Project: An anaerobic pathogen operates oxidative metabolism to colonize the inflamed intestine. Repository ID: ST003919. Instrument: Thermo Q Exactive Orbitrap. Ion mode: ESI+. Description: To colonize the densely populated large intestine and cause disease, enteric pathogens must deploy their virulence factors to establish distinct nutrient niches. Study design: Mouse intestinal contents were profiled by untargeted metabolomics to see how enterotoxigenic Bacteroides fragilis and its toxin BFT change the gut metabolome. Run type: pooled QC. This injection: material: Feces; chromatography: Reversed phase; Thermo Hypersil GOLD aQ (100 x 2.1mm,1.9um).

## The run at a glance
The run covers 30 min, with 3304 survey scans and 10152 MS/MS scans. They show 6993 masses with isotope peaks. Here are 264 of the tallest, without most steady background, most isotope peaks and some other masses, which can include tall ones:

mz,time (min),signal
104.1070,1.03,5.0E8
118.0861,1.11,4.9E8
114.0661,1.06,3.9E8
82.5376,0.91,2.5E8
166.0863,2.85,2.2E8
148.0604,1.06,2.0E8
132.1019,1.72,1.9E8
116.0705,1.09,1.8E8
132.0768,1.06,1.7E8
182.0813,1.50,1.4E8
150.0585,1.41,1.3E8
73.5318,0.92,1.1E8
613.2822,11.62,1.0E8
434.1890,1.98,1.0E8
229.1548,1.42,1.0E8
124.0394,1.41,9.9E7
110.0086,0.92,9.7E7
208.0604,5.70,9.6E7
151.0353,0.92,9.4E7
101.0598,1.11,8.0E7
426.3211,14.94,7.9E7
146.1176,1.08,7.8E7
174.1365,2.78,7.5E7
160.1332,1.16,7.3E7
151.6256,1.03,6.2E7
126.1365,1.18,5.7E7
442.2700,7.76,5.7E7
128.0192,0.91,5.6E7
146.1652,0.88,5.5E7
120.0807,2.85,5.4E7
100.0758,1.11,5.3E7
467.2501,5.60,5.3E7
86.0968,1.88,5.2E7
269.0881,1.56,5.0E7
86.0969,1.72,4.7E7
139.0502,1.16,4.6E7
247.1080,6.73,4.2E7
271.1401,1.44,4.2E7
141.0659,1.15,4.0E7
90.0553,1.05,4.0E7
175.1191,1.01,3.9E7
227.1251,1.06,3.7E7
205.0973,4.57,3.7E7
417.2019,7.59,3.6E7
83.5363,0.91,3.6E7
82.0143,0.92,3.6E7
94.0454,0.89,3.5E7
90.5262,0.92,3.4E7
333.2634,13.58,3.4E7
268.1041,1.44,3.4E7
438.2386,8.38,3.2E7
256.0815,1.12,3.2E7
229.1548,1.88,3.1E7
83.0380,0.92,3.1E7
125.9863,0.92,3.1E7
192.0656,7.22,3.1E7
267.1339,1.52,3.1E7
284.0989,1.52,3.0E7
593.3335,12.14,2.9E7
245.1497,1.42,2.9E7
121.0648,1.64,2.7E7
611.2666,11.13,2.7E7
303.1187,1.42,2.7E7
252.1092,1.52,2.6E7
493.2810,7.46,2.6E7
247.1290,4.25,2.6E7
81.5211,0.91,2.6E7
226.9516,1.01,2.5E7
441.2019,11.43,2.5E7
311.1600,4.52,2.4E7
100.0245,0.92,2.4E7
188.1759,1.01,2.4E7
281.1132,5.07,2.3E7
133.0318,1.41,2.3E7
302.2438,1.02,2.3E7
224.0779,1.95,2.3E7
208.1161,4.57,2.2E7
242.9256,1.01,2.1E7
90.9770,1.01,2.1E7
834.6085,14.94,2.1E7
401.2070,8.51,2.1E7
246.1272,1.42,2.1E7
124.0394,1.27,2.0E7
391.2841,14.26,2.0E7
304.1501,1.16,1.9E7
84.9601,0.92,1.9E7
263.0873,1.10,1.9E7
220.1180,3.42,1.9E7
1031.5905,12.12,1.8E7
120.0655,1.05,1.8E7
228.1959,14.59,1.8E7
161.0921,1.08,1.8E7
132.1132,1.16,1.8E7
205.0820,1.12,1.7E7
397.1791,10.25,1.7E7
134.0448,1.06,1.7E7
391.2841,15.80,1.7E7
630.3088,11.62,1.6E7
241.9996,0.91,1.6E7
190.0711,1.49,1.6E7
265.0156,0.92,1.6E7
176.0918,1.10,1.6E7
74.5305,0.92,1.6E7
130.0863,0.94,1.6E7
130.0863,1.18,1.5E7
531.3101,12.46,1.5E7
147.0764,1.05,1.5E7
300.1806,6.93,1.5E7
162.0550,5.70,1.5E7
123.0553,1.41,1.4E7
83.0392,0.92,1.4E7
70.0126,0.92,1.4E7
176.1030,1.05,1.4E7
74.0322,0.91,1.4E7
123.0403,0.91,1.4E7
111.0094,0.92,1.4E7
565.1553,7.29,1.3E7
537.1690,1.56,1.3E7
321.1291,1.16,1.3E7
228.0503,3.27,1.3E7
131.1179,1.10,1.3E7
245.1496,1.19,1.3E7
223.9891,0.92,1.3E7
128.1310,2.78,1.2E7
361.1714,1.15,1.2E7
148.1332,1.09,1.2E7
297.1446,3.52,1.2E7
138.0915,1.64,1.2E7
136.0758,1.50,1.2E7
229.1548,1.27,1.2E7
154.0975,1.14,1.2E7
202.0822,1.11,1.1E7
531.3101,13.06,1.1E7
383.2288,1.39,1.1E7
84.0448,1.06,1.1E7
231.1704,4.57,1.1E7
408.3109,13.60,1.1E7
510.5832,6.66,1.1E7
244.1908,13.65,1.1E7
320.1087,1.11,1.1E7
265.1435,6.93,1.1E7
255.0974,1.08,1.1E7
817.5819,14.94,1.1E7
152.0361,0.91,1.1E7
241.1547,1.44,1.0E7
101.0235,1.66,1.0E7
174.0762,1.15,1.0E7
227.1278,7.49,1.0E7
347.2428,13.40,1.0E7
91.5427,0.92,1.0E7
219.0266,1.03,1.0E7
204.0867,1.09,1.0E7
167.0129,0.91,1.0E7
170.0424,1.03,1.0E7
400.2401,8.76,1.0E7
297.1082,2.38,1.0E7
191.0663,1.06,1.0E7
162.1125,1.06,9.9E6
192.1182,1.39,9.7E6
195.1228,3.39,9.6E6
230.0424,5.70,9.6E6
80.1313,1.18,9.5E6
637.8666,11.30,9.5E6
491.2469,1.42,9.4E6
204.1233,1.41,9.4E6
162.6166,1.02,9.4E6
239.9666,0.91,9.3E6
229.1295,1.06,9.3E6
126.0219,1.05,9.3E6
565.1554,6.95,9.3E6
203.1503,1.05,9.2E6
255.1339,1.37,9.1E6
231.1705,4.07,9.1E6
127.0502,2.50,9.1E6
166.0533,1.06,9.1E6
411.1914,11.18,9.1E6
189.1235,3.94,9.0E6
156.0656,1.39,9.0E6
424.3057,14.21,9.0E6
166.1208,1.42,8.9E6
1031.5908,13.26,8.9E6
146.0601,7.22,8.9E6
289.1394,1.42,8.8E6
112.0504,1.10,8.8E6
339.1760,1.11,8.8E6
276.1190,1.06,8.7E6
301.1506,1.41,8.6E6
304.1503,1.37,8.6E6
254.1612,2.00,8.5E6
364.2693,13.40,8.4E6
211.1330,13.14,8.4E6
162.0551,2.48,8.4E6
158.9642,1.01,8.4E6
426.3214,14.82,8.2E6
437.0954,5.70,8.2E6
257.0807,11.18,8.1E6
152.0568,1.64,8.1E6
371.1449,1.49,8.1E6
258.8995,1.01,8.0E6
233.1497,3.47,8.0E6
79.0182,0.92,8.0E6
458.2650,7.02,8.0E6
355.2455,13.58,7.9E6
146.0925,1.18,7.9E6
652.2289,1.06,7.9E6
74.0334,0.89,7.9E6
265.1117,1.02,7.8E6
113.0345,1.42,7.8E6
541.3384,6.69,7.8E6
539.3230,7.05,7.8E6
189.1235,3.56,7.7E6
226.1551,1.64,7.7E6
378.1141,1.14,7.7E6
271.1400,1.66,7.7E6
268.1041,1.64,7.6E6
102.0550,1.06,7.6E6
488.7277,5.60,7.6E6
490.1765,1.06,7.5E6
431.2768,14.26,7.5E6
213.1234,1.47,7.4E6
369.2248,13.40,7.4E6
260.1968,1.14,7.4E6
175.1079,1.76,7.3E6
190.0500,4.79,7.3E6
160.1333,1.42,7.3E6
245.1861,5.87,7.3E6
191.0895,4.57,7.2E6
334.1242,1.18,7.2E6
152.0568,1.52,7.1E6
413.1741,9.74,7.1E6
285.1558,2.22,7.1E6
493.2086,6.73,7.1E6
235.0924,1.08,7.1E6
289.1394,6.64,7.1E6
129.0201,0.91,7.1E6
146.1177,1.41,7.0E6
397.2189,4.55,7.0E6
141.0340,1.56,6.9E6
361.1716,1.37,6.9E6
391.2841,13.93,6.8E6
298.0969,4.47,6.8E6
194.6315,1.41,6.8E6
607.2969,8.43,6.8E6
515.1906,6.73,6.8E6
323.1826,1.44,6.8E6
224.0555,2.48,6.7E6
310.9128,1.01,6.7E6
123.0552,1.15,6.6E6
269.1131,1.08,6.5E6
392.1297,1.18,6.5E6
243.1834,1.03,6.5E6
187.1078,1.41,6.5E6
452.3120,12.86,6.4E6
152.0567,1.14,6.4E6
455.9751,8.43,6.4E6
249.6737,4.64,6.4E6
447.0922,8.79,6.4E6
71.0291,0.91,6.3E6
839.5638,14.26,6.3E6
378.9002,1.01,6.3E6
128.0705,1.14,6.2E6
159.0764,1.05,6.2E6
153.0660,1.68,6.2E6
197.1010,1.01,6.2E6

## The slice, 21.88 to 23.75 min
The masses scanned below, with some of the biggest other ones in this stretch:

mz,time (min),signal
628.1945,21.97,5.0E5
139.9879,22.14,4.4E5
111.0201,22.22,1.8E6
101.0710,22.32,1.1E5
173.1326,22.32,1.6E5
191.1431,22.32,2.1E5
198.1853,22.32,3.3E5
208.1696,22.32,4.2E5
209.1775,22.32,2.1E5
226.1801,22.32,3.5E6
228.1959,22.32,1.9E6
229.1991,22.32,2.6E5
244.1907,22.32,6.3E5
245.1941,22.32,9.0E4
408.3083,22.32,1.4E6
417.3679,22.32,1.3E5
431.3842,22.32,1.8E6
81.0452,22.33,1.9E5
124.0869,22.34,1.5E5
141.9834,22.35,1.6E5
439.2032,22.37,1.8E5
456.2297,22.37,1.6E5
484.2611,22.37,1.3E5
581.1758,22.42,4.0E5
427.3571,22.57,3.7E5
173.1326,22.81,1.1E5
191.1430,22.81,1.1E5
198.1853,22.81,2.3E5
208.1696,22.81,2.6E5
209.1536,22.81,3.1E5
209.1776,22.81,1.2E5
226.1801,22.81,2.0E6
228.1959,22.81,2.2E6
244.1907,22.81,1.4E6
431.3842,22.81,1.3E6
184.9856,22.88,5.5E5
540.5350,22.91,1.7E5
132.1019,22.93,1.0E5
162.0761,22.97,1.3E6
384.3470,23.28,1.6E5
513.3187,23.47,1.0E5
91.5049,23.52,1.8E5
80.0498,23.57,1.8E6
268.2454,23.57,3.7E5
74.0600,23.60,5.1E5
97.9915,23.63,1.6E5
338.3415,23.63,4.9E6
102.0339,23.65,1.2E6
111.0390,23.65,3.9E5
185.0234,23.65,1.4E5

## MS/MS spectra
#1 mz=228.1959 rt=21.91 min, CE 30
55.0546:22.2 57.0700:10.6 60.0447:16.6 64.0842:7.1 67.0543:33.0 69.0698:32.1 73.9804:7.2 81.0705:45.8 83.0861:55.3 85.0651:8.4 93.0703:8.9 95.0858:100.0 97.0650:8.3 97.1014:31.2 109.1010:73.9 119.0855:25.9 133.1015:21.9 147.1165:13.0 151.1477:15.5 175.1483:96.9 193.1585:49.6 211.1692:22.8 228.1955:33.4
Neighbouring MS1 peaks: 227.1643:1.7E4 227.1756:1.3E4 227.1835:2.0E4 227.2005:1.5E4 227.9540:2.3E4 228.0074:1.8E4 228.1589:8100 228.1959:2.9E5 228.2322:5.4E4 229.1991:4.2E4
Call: Composition C13H26NO2+; not identified further.
Fragment ions: m/z 55.0546 C4H7+ | m/z 57.0700 C4H9+ | m/z 60.0447 C2H6NO+ | m/z 67.0543 C5H7+ | m/z 69.0698 C5H9+ | m/z 81.0705 C6H9+ | m/z 83.0861 C6H11+ | m/z 85.0651 C5H9O+ | m/z 93.0703 C7H9+ | m/z 95.0858 C7H11+ | m/z 97.0650 C6H9O+ | m/z 97.1014 C7H13+ | m/z 109.1010 C8H13+ | m/z 119.0855 C9H11+ | m/z 133.1015 C10H13+ | m/z 147.1165 C11H15+ | m/z 151.1477 C11H19+ | m/z 175.1483 C13H19+ | m/z 193.1585 C13H21O+ | m/z 211.1692 C13H23O2+ | m/z 228.1955 precursor

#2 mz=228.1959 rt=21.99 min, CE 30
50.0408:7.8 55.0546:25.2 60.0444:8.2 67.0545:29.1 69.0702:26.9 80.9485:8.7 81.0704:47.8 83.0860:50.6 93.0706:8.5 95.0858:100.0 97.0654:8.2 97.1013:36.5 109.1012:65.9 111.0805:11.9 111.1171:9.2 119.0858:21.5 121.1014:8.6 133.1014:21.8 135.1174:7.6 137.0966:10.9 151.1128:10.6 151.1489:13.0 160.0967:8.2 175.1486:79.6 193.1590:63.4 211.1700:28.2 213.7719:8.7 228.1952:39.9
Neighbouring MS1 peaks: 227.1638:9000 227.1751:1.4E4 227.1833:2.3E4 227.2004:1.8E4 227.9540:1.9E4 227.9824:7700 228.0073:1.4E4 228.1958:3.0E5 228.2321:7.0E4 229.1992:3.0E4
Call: Composition C13H26NO2+; not identified further. Likely class: Fatty Acyls.
Fragment ions: m/z 55.0546 C4H7+ | m/z 60.0444 C2H6NO+ | m/z 67.0545 C5H7+ | m/z 69.0702 C5H9+ | m/z 81.0704 C6H9+ | m/z 83.0860 C6H11+ | m/z 93.0706 C7H9+ | m/z 95.0858 C7H11+ | m/z 97.0654 C6H9O+ | m/z 97.1013 C7H13+ | m/z 109.1012 C8H13+ | m/z 111.0805 C7H11O+ | m/z 111.1171 C8H15+ | m/z 119.0858 C9H11+ | m/z 121.1014 C9H13+ | m/z 133.1014 C10H13+ | m/z 135.1174 C10H15+ | m/z 151.1128 C10H15O+ | m/z 151.1489 C11H19+ | m/z 175.1486 C13H19+ | m/z 193.1590 C13H21O+ | m/z 211.1700 C13H23O2+ | m/z 228.1952 precursor

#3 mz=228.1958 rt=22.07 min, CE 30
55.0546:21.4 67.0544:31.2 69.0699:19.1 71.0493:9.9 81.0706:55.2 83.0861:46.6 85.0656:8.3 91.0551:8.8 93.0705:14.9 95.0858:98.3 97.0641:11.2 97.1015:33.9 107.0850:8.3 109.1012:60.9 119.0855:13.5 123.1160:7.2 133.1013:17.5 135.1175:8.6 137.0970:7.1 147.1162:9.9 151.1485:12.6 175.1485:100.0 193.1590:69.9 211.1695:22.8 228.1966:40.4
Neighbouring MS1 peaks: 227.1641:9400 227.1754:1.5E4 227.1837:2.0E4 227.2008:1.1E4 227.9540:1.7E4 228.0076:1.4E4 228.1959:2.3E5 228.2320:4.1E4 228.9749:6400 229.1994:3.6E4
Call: Composition C13H26NO2+; not identified further. Likely class: Fatty Acyls.
Fragment ions: m/z 55.0546 C4H7+ | m/z 67.0544 C5H7+ | m/z 69.0699 C5H9+ | m/z 71.0493 C4H7O+ | m/z 81.0706 C6H9+ | m/z 83.0861 C6H11+ | m/z 85.0656 C5H9O+ | m/z 91.0551 C7H7+ | m/z 93.0705 C7H9+ | m/z 95.0858 C7H11+ | m/z 97.0641 C6H9O+ | m/z 97.1015 C7H13+ | m/z 107.0850 C8H11+ | m/z 109.1012 C8H13+ | m/z 119.0855 C9H11+ | m/z 123.1160 C9H15+ | m/z 133.1013 C10H13+ | m/z 135.1175 C10H15+ | m/z 147.1162 C11H15+ | m/z 151.1485 C11H19+ | m/z 175.1485 C13H19+ | m/z 193.1590 C13H21O+ | m/z 211.1695 C13H23O2+ | m/z 228.1966 precursor

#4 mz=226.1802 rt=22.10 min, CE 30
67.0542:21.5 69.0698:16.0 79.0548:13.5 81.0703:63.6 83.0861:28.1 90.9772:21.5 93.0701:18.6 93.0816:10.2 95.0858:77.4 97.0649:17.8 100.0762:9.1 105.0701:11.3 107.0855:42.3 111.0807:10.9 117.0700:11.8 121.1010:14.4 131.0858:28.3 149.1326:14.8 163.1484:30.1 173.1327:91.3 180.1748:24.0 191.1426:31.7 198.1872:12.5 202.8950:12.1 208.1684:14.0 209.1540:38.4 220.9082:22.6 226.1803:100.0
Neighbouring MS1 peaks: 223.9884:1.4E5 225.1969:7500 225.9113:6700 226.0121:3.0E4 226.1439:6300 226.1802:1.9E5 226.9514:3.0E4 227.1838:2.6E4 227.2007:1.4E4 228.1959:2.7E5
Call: Composition C13H24NO2+; not identified further.
Fragment ions: m/z 67.0542 C5H7+ | m/z 69.0698 C5H9+ | m/z 79.0548 C6H7+ | m/z 81.0703 C6H9+ | m/z 83.0861 C6H11+ | m/z 93.0701 C7H9+ | m/z 95.0858 C7H11+ | m/z 97.0649 C6H9O+ | m/z 100.0762 C5H10NO+ | m/z 105.0701 C8H9+ | m/z 107.0855 C8H11+ | m/z 111.0807 C7H11O+ | m/z 117.0700 C9H9+ | m/z 121.1010 C9H13+ | m/z 131.0858 C10H11+ | m/z 149.1326 C11H17+ | m/z 163.1484 C12H19+ | m/z 173.1327 C13H17+ | m/z 180.1748 C12H22N+ | m/z 191.1426 C13H19O+ | m/z 209.1540 C13H21O2+ | m/z 226.1803 precursor

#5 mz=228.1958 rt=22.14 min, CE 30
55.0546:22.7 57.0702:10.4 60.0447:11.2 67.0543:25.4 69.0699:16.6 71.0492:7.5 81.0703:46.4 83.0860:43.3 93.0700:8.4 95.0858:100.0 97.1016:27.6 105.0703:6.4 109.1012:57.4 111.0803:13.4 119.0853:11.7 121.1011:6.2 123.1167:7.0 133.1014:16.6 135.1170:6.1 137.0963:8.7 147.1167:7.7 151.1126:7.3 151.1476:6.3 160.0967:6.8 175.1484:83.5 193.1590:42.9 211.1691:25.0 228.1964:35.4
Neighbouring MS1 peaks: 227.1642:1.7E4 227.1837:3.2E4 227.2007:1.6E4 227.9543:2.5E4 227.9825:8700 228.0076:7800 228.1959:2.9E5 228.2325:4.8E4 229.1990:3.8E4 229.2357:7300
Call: Composition C13H26NO2+; not identified further. Likely class: Fatty Acyls.
Fragment ions: m/z 55.0546 C4H7+ | m/z 57.0702 C4H9+ | m/z 60.0447 C2H6NO+ | m/z 67.0543 C5H7+ | m/z 69.0699 C5H9+ | m/z 71.0492 C4H7O+ | m/z 81.0703 C6H9+ | m/z 83.0860 C6H11+ | m/z 93.0700 C7H9+ | m/z 95.0858 C7H11+ | m/z 97.1016 C7H13+ | m/z 105.0703 C8H9+ | m/z 109.1012 C8H13+ | m/z 111.0803 C7H11O+ | m/z 119.0853 C9H11+ | m/z 121.1011 C9H13+ | m/z 123.1167 C9H15+ | m/z 133.1014 C10H13+ | m/z 135.1170 C10H15+ | m/z 147.1167 C11H15+ | m/z 151.1126 C10H15O+ | m/z 151.1476 C11H19+ | m/z 175.1484 C13H19+ | m/z 193.1590 C13H21O+ | m/z 211.1691 C13H23O2+ | m/z 228.1964 precursor

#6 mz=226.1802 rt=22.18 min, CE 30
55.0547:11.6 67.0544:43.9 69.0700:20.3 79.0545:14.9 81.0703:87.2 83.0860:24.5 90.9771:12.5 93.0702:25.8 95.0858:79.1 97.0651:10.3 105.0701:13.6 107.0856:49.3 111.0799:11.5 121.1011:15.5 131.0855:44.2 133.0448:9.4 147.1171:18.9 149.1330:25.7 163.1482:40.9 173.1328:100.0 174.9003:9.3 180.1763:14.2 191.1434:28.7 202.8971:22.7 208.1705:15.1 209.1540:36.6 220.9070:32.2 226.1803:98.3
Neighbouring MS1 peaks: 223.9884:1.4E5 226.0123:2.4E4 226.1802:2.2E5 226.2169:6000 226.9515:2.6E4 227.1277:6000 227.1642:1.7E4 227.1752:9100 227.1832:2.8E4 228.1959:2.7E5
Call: Composition C13H24NO2+; not identified further.
Fragment ions: m/z 55.0547 C4H7+ | m/z 67.0544 C5H7+ | m/z 69.0700 C5H9+ | m/z 79.0545 C6H7+ | m/z 81.0703 C6H9+ | m/z 83.0860 C6H11+ | m/z 93.0702 C7H9+ | m/z 95.0858 C7H11+ | m/z 97.0651 C6H9O+ | m/z 105.0701 C8H9+ | m/z 107.0856 C8H11+ | m/z 111.0799 C7H11O+ | m/z 121.1011 C9H13+ | m/z 131.0855 C10H11+ | m/z 147.1171 C11H15+ | m/z 149.1330 C11H17+ | m/z 163.1482 C12H19+ | m/z 173.1328 C13H17+ | m/z 191.1434 C13H19O+ | m/z 208.1705 C13H22NO+ | m/z 209.1540 C13H21O2+ | m/z 226.1803 precursor

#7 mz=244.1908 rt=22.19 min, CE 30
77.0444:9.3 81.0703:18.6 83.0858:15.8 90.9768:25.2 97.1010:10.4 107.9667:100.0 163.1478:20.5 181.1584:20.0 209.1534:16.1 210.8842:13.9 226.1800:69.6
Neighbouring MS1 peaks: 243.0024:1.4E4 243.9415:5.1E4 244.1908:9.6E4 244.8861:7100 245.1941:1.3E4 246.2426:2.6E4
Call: C13H26NO3+; most likely C13H25NO3 as [M+H]+. No structure assigned.
Candidates for C13H25NO3 [M+H]+, with the chance of each: 13-amino-13-oxotridecanoic acid, NC(=O)CCCCCCCCCCCC(=O)O (in silico), p=12% | something else, p=88%
Fragment ions: m/z 81.0703 C6H9+ | m/z 83.0858 C6H11+ | m/z 97.1010 C7H13+ | m/z 163.1478 C12H19+ | m/z 181.1584 C12H21O+ | m/z 209.1534 C13H21O2+ | m/z 226.1800 C13H24NO2+

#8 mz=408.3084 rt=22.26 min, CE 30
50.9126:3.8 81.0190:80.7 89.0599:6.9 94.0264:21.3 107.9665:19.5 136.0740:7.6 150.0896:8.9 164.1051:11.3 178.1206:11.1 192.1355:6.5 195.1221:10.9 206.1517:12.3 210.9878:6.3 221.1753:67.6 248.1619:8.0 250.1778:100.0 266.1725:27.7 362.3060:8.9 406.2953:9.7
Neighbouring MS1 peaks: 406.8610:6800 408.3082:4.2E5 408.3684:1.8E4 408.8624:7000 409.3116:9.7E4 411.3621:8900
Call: Formula candidates: C22H43NNaO4+ 0.69. The first would be C22H43NO4 as [M+Na]+. If C22H43NNaO4+: fragments: 266.1725 C13H25NNaO3+, 250.1778 C13H25NNaO2+, 248.1619 C13H23NNaO2+, 221.1753 C11H25O4+, 206.1517 C11H21NNaO+, 192.1355 C10H19NNaO+, 178.1206 C9H17NNaO+, 164.1051 C8H15NNaO+, 150.0896 C7H13NNaO+, 136.0740 C6H11NNaO+, 94.0264 C3H5NNaO+.

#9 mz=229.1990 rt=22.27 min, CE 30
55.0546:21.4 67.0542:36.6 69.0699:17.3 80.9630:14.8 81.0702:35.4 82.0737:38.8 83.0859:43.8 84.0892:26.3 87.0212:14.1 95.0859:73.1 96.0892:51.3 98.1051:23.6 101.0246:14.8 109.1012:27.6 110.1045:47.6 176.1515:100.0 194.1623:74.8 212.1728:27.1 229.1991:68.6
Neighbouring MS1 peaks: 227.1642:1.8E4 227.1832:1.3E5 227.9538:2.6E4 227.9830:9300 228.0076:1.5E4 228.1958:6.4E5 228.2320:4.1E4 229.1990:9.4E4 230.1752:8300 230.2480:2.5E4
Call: Composition C13H26NO2+; not identified further. What was isolated is the M+1 isotope of that ion.

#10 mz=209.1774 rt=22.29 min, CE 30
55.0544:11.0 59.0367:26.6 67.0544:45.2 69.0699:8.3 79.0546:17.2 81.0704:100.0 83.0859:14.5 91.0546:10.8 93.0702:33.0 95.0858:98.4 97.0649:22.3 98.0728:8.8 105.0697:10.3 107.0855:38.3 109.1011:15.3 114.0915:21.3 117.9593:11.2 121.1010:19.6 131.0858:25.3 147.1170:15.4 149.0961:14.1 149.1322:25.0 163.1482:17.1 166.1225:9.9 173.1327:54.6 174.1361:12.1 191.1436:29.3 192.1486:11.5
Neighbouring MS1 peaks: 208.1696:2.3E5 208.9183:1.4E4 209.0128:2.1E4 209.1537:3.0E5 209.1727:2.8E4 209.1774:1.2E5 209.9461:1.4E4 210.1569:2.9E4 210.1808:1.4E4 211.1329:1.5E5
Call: Fragments with one fitting formula: 166.1225 C10H16NO+, 163.1482 C12H19+, 149.1322 C11H17+. The spectrum may be mixed.

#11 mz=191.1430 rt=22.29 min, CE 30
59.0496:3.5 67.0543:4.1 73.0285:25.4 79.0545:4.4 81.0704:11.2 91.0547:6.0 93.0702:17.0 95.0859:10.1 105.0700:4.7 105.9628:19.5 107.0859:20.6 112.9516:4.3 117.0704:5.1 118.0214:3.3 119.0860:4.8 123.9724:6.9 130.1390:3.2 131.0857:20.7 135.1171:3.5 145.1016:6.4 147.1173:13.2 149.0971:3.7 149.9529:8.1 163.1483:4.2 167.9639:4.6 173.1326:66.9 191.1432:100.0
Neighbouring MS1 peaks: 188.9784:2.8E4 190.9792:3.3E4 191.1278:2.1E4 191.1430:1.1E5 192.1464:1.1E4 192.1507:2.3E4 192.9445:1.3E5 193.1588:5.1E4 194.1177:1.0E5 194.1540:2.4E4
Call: Elutes with scan 4, and together they fit one molecule, C13H20O2, as [M+NH4]+ there and [M+H-H2O]+ here. So this ion is probably C13H19O+.
Fragment ions: m/z 59.0496 C3H7O+ | m/z 67.0543 C5H7+ | m/z 79.0545 C6H7+ | m/z 81.0704 C6H9+ | m/z 91.0547 C7H7+ | m/z 93.0702 C7H9+ | m/z 95.0859 C7H11+ | m/z 105.0700 C8H9+ | m/z 107.0859 C8H11+ | m/z 117.0704 C9H9+ | m/z 119.0860 C9H11+ | m/z 131.0857 C10H11+ | m/z 135.1171 C10H15+ | m/z 145.1016 C11H13+ | m/z 147.1173 C11H15+ | m/z 149.0971 C10H13O+ | m/z 163.1483 C12H19+ | m/z 173.1326 C13H17+ | m/z 191.1432 precursor

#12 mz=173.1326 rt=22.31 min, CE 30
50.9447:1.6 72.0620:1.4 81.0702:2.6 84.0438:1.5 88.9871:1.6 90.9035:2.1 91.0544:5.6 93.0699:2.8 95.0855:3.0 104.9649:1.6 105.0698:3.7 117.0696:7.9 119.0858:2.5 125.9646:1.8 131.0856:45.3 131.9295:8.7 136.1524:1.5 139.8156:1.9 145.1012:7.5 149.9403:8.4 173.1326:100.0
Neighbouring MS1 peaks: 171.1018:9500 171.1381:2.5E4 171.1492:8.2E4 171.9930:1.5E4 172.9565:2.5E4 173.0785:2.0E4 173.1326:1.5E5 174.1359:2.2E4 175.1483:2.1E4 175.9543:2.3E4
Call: This mass peaks at the same time as that of scan 4, and together they fit one molecule, C13H20O2, as [M+NH4]+ there and [M+H-2H2O]+ here. So this ion is probably C13H17+.
Candidates for C13H18O [M+H-H2O]+, with the chance of each: 4,6,7-trimethyl-1,2,3,4-tetrahydronaphthalen-1-ol, Cc1cc2c(cc1C)C(O)CCC2C, p=9% | 2,2,4,7-tetramethyl-1,3-dihydroinden-1-ol, Cc1ccc(C)c2c1CC(C)(C)C2O, p=4% | something else, p=87%
Fragment ions: m/z 81.0702 C6H9+ | m/z 91.0544 C7H7+ | m/z 93.0699 C7H9+ | m/z 95.0855 C7H11+ | m/z 105.0698 C8H9+ | m/z 117.0696 C9H9+ | m/z 119.0858 C9H11+ | m/z 131.0856 C10H11+ | m/z 145.1012 C11H13+ | m/z 173.1326 precursor

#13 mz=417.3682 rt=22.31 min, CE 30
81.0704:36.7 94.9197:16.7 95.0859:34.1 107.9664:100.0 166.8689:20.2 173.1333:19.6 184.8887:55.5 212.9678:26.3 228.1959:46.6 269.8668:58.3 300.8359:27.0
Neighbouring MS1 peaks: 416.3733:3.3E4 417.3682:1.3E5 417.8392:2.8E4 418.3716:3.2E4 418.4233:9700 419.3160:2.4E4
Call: Fragments with one fitting formula: 95.0859 C7H11+, 81.0704 C6H9+.

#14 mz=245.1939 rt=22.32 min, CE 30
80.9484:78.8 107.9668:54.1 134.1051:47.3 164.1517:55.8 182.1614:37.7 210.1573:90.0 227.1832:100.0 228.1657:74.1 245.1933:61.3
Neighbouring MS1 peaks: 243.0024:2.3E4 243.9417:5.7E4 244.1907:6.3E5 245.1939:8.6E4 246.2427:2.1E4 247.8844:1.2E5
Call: Best ion formula, uncertain: C13H26NO3+. What was isolated is the M+1 isotope of that ion.

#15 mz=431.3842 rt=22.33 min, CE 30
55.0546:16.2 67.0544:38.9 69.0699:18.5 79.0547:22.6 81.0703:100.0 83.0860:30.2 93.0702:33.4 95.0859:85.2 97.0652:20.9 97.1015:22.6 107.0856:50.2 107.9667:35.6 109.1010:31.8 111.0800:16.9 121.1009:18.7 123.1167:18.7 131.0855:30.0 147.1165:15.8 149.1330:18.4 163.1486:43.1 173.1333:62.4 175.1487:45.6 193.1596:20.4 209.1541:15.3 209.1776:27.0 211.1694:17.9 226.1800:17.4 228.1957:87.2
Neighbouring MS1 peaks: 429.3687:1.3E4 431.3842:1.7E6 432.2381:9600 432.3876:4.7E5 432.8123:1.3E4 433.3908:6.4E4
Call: Formula candidates: C24H51N2O4+ 0.76. If C24H51N2O4+: peaks explained: 228.1957 C13H26NO2+, 226.1800 C13H24NO2+, 211.1694 C13H23O2+, 209.1541 C13H21O2+, 193.1596 C13H21O+, 175.1487 C13H19+, 173.1333 C13H17+, 163.1486 C12H19+, 149.1330 C11H17+, 147.1165 C11H15+, 131.0855 C10H11+, 123.1167 C9H15+, 121.1009 C9H13+, 111.0800 C7H11O+, 109.1010 C8H13+, 107.0856 C8H11+, 97.1015 C7H13+, 97.0652 C6H9O+, 95.0859 C7H11+, 93.0702 C7H9+, 83.0860 C6H11+, 81.0703 C6H9+, 79.0547 C6H7+, 69.0699 C5H9+, 67.0544 C5H7+, 55.0546 C4H7+.

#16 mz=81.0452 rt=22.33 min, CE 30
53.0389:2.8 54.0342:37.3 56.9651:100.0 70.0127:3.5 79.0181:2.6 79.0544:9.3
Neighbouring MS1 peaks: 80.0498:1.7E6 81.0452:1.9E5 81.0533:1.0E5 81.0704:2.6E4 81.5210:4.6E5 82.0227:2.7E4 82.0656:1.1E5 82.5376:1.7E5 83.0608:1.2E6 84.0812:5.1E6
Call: Mass differences fit HCN to 54.0342. Fragments with one fitting formula: 54.0342 C3H4N+. The spectrum may be mixed.

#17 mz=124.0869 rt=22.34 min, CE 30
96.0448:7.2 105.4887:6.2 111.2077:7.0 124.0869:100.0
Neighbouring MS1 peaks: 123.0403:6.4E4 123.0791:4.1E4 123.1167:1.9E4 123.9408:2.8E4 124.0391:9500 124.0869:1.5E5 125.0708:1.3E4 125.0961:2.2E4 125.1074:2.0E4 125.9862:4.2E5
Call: Best ion formula, uncertain: C6H10N3+. Another ion of the same compound would help confirm this.

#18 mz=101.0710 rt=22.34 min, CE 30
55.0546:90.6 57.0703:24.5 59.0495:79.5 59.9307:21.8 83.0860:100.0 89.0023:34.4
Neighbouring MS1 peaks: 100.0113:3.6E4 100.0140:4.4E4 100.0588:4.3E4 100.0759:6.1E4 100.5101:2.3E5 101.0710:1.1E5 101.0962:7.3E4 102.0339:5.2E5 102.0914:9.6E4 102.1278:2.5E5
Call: Best ion formula, uncertain: C4H9N2O+. The spectrum may be mixed.

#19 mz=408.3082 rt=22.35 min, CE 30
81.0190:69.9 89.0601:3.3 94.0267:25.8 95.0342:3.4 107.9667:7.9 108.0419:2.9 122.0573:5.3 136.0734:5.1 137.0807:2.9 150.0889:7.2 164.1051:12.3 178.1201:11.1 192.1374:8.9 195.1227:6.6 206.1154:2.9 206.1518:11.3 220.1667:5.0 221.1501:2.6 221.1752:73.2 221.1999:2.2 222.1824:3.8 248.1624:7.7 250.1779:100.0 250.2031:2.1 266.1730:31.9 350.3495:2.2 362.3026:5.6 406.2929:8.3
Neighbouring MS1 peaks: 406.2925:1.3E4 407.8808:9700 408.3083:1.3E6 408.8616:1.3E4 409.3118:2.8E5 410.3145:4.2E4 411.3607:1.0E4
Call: Formula candidates: C22H43NNaO4+ 0.44.

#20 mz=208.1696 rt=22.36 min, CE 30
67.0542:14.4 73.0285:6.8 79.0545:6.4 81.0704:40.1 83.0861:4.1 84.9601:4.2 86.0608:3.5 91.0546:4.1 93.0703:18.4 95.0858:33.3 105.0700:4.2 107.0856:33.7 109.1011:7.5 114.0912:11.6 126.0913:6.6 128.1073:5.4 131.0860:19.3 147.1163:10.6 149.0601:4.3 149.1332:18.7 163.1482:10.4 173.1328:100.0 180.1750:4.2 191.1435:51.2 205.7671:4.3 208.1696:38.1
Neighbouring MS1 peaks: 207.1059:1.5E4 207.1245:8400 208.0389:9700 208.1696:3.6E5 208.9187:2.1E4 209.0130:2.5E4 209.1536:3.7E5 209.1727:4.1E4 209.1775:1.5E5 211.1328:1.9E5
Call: Appears at about the same time as scan 7, and the two masses fit one molecule, C13H25NO3, as [M+H]+ there and [M+H-2H2O]+ here. That would make the ion C13H22NO+.
Fragment ions: m/z 67.0542 C5H7+ | m/z 79.0545 C6H7+ | m/z 81.0704 C6H9+ | m/z 83.0861 C6H11+ | m/z 91.0546 C7H7+ | m/z 93.0703 C7H9+ | m/z 95.0858 C7H11+ | m/z 105.0700 C8H9+ | m/z 107.0856 C8H11+ | m/z 109.1011 C8H13+ | m/z 114.0912 C6H12NO+ | m/z 126.0913 C7H12NO+ | m/z 128.1073 C7H14NO+ | m/z 131.0860 C10H11+ | m/z 147.1163 C11H15+ | m/z 149.1332 C11H17+ | m/z 163.1482 C12H19+ | m/z 173.1328 C13H17+ | m/z 180.1750 C12H22N+ | m/z 191.1435 C13H19O+ | m/z 208.1696 precursor

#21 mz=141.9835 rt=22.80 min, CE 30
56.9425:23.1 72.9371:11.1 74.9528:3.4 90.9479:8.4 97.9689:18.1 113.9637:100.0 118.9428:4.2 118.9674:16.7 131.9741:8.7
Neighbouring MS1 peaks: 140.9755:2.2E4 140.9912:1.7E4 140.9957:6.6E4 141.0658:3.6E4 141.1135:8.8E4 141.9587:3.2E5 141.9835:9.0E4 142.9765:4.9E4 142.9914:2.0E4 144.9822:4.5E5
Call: Reads as inorganic or metal-containing ion. The spectrum may be mixed.

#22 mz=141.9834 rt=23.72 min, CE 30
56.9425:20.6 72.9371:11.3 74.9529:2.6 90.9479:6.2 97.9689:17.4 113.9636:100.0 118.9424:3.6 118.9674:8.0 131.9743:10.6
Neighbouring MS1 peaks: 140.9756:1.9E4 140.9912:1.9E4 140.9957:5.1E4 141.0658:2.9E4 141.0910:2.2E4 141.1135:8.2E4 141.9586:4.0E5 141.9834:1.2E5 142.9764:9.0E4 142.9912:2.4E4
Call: Reads as inorganic or metal-containing ion. The spectrum may be mixed.

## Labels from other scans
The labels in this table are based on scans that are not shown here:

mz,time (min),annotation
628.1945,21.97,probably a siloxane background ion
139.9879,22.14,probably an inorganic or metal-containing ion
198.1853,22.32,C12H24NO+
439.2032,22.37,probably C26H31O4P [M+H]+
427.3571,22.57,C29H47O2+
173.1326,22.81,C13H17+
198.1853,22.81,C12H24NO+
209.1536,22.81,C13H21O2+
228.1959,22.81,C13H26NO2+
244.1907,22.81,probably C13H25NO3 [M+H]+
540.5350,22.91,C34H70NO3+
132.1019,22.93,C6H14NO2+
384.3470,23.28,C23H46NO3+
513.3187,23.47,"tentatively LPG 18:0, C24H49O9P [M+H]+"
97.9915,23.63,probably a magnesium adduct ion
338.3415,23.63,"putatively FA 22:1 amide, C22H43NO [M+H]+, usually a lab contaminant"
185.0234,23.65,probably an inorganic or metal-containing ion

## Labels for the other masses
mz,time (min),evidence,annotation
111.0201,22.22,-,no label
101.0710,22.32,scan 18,tentatively C4H9N2O+ (the spectrum may be mixed)
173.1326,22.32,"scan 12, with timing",probably [M+H-H2O]+ of the molecule that gives 191.1431 (C13H18O)
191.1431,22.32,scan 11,"C13H19O+, which with 173.1326 fits [M+H]+ of C13H18O"
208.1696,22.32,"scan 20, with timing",probably [M+H-2H2O]+ of the molecule that gives 244.1907 (C13H25NO3)
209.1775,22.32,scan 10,no label
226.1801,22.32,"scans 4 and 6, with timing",probably [M+H-H2O]+ of the molecule that gives 244.1907 (C13H25NO3)
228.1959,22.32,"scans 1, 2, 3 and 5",C13H26NO2+
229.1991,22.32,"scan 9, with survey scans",probably an isotope peak of 228.1959
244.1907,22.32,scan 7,probably C13H25NO3 [M+H]+
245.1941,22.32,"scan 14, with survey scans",probably an isotope peak of 244.1907
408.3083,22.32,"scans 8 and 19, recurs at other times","no label (perhaps background, or a peak's tail)"
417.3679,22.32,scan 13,no label
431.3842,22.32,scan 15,no label
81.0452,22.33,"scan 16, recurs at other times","no label (perhaps background, or a peak's tail)"
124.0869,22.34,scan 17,tentatively C6H10N3+
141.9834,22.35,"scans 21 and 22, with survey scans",probably an isotope peak of 139.9879
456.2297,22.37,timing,probably [M+NH4]+ of the molecule that gives 439.2032 (C26H31O4P)
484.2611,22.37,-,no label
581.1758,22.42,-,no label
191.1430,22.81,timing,probably [M+H-H2O]+ of the molecule that gives 209.1536 (C13H20O2)
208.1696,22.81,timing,probably [M+H-2H2O]+ of the molecule that gives 244.1907 (C13H25NO3)
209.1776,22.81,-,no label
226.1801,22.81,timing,probably [M+H-H2O]+ of the molecule that gives 244.1907 (C13H25NO3)
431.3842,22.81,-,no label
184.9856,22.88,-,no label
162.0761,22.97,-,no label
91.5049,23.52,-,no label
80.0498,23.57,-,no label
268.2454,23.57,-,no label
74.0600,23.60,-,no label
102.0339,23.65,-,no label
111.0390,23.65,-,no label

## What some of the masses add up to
- At 22.32 min, 3 masses probably come from one molecule, C13H25NO3: 244.1907 [M+H]+, 226.1801 [M+H-H2O]+ and 208.1696 [M+H-2H2O]+.
- At 22.32 min, 2 masses probably come from one molecule, C13H18O: 191.1431 [M+H]+ and 173.1326 [M+H-H2O]+.
- At 22.37 min, 2 masses probably come from one molecule, C26H31O4P: 439.2032 [M+H]+ and 456.2297 [M+NH4]+.
- At 22.81 min, 3 masses probably come from one molecule, C13H25NO3: 244.1907 [M+H]+, 226.1801 [M+H-H2O]+ and 208.1696 [M+H-2H2O]+.
- At 22.81 min, 2 masses probably come from one molecule, C13H20O2: 209.1536 [M+H]+ and 191.1430 [M+H-H2O]+.